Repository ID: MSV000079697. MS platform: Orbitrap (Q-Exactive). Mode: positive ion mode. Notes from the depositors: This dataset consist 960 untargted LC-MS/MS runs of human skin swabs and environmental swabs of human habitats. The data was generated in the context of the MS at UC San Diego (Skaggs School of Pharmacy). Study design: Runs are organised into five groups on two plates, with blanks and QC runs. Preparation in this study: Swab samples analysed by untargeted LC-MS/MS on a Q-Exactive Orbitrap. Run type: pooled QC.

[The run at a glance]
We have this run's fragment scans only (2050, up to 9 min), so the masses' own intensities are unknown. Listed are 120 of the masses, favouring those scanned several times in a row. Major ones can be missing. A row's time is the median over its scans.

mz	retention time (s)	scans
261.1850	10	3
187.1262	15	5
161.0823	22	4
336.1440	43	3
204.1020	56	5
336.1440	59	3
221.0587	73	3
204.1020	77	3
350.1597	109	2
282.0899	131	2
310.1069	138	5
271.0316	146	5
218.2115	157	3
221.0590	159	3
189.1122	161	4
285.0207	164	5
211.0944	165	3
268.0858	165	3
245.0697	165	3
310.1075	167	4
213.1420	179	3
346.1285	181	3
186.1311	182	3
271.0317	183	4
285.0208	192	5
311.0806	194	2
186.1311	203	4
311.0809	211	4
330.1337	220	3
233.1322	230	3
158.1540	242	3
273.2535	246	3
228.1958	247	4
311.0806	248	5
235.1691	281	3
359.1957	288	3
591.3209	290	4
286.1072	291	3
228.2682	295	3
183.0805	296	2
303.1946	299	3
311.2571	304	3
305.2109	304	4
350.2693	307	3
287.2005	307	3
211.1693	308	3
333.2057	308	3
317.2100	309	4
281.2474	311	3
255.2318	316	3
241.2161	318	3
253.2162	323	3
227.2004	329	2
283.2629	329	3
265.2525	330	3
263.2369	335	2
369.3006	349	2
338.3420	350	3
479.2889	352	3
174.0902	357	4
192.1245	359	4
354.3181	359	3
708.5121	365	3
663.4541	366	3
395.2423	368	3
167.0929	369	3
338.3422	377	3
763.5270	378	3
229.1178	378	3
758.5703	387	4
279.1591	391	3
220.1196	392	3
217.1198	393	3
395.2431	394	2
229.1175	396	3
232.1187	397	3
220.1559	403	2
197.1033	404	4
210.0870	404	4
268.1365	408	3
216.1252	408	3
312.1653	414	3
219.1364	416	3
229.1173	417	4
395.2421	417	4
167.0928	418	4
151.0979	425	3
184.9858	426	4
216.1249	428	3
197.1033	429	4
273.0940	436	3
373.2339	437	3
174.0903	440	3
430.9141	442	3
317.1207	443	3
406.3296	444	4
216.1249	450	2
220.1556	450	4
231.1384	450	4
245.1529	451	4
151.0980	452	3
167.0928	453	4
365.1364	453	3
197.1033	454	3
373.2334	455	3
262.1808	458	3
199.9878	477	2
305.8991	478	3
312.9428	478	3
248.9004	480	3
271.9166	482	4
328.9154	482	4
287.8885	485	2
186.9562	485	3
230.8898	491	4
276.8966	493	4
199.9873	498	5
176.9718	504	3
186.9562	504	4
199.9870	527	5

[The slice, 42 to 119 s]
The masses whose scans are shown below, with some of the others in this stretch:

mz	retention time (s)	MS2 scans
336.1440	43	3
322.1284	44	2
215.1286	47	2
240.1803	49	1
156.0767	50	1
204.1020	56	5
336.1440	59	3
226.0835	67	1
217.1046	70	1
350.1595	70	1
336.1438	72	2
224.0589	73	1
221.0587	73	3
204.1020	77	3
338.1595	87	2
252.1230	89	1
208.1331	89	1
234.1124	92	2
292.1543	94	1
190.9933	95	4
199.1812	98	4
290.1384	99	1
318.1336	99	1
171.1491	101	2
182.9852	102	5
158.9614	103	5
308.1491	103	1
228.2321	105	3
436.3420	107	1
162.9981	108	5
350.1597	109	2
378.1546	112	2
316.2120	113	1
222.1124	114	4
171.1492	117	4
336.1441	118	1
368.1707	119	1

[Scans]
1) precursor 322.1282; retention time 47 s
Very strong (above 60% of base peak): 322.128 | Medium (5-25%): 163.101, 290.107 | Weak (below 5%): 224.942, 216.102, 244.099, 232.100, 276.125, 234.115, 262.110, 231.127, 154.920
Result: Tentative composition C16H20NO6+. Another ion of the same compound would help confirm this.

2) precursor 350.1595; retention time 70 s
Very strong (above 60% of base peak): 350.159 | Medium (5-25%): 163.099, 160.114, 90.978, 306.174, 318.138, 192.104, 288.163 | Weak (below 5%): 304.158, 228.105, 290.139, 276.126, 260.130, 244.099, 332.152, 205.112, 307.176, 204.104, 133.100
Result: Tentative composition C18H24NO6+.

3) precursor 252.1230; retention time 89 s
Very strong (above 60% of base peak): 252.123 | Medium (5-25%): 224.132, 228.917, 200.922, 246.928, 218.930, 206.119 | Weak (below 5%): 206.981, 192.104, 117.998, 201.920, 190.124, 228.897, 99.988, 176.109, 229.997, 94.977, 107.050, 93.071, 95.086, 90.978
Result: Tentative composition C13H18NO4+. Another ion of the same compound would help confirm this.

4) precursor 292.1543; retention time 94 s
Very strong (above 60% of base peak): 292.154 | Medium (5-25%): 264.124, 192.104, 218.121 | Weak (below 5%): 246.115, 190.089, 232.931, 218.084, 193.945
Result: Tentative composition C16H22NO4+.

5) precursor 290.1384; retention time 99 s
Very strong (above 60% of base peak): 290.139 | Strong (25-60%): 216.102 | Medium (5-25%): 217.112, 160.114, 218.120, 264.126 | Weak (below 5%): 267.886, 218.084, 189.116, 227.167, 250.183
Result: The ion is C16H20NO4+. Another ion of the same compound would help confirm this.

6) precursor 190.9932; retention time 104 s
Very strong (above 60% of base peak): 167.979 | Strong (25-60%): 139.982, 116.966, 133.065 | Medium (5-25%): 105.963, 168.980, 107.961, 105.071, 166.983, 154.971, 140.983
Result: Reads as inorganic or metal-containing ion.

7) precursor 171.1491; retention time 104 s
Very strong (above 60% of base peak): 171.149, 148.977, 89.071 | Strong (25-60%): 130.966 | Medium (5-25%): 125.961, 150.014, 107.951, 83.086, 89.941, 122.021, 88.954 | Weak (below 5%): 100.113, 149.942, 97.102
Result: The ion is C9H19N2O+. A better scan would help confirm this.

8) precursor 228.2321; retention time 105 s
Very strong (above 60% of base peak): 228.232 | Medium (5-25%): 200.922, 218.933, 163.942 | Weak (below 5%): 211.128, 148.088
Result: Reads as inorganic or metal-containing ion. A better scan would help confirm this.

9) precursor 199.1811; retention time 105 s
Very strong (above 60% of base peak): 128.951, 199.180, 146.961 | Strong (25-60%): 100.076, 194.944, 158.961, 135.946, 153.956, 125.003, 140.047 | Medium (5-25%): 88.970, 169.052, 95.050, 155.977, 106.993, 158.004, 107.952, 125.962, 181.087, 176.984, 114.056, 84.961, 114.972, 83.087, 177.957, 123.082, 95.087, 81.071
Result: Fragments with one fitting formula: 100.076 C5H10NO+. No confident formula. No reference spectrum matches.

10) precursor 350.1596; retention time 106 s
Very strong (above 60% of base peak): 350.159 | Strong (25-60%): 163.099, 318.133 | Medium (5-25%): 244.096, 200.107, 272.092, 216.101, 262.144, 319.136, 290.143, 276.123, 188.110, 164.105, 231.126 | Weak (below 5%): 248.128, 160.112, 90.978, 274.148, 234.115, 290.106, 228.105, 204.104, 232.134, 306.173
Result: Ion C18H24NO6+, likely [M+H]+ of C18H23NO6; structure open.
Assigned peaks:
  m/z 160.112 C11H14N+
  m/z 163.099 C10H13NO+•
  m/z 200.107 C13H14NO+
  m/z 216.101 C13H14NO2+
  m/z 231.126 C14H17NO2+•
  m/z 232.134 C14H18NO2+
  m/z 248.128 C14H18NO3+
  m/z 262.144 C15H20NO3+ (loss of C3H4O3)
  m/z 272.092 C15H14NO4+
  m/z 318.133 C17H20NO5+ (loss of CH4O)
  m/z 350.159 C18H24NO6+ precursor

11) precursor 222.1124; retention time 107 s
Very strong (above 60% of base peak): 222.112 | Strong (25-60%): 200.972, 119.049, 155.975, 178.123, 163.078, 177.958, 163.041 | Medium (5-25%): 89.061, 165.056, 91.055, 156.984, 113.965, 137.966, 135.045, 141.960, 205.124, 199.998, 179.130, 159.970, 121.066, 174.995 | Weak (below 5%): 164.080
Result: The ion is C12H16NO3+.

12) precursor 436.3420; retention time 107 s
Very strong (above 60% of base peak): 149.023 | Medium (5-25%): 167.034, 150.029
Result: Ion C26H46NO4+, likely [M+NH4]+ of C26H42O4; structure open. Likely class: Benzene and substituted derivatives.
Ranked candidates for C26H42O4 [M+NH4]+:
  0.10 Dinonyl phthalate, CCCCCCCCCOC(=O)c1ccccc1C(=O)OCCCCCCCCC
  0.03 dinonan-2-yl benzene-1,3-dicarboxylate, CCCCCCCC(C)OC(=O)c1cccc(C(=O)OC(C)CCCCCCC)c1
  0.03 Di(2,6-dimethyl-4-heptyl) phthalate, CC(C)CC(CC(C)C)OC(=O)c1ccccc1C(=O)OC(CC(C)C)CC(C)C
  0.84 something else
Assigned peaks:
  m/z 149.023 C8H5O3+
  m/z 167.034 C8H7O4+

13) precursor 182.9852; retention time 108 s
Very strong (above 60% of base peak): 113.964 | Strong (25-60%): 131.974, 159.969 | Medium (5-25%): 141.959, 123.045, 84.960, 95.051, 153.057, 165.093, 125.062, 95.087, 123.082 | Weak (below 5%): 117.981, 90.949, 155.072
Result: Reads as iron adduct ion (FeC5H7N2O2+). A better scan would help confirm this.

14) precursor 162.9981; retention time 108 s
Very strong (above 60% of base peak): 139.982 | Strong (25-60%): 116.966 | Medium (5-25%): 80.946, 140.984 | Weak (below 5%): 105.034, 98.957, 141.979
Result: Reads as inorganic or metal-containing ion.

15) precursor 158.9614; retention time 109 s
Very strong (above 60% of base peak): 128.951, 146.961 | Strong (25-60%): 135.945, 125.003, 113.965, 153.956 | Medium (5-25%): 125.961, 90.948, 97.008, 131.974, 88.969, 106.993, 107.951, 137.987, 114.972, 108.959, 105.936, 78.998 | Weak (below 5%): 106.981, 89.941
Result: Reads as salt cluster ion.

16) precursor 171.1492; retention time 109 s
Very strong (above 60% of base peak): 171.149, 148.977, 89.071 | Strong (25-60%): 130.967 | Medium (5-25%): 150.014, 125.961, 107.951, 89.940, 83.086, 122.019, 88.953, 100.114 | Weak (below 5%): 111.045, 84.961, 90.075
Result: Tentative composition C9H19N2O+.

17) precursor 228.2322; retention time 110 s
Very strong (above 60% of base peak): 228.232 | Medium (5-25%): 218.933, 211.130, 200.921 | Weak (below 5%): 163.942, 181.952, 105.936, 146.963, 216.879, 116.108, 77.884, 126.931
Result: Reads as inorganic or metal-containing ion. A better scan would help confirm this.

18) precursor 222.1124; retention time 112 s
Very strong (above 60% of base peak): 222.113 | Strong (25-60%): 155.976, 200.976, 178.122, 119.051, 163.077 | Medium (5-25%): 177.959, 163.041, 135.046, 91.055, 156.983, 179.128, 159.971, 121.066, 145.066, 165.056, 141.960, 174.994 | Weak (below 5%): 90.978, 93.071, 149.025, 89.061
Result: The ion is C12H16NO3+. A better scan would help confirm this. Much of the strong signal is not assigned to this ion.

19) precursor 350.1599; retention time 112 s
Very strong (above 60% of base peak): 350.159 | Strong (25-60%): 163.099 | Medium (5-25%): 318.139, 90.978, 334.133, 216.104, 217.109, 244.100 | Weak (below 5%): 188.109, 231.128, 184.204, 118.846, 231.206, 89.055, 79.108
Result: The ion is C18H24NO6+. A better scan would help confirm this.

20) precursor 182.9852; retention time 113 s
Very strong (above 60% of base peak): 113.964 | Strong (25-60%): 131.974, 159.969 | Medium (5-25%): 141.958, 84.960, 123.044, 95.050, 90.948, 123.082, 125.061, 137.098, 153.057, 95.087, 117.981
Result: Reads as iron adduct ion (FeC5H7N2O2+). A better scan would help confirm this.

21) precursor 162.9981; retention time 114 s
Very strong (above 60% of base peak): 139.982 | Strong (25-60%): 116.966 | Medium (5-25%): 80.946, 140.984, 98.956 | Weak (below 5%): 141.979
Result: Reads as inorganic or metal-containing ion.

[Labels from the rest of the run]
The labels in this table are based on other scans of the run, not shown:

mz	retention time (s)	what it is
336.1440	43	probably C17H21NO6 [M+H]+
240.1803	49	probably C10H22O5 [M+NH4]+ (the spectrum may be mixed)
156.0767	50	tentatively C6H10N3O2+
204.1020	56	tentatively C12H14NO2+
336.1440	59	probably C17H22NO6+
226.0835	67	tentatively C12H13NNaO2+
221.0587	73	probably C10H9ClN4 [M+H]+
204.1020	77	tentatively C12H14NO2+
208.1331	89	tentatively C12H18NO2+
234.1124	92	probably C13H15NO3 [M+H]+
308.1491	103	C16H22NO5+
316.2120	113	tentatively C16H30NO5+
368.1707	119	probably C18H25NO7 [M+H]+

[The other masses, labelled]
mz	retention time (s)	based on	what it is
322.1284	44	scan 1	tentatively C16H20NO6+
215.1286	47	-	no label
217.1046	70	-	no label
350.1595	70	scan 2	tentatively C18H24NO6+
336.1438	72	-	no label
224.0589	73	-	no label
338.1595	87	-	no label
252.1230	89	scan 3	tentatively C13H18NO4+
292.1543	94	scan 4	tentatively C16H22NO4+
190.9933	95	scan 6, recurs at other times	probably an inorganic or metal-containing ion (perhaps background, or a peak's tail)
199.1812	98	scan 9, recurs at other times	no label (perhaps background, or a peak's tail)
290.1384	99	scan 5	probably C16H20NO4+
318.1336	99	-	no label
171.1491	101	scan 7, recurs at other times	probably C9H19N2O+ (perhaps background, or a peak's tail)
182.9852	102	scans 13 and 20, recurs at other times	probably an iron adduct ion (perhaps background, or a peak's tail)
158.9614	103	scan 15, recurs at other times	probably a salt cluster ion (perhaps background, or a peak's tail)
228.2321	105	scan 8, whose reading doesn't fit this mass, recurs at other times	no label (perhaps background, or a peak's tail)
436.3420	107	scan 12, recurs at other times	probably C26H42O4 [M+NH4]+ (perhaps background, or a peak's tail)
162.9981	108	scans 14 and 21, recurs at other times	probably an inorganic or metal-containing ion (perhaps background, or a peak's tail)
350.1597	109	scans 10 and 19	probably C18H23NO6 [M+H]+
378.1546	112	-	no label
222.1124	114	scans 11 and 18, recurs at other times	probably C12H16NO3+ (perhaps background, or a peak's tail)
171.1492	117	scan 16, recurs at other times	tentatively C9H19N2O+ (perhaps background, or a peak's tail)
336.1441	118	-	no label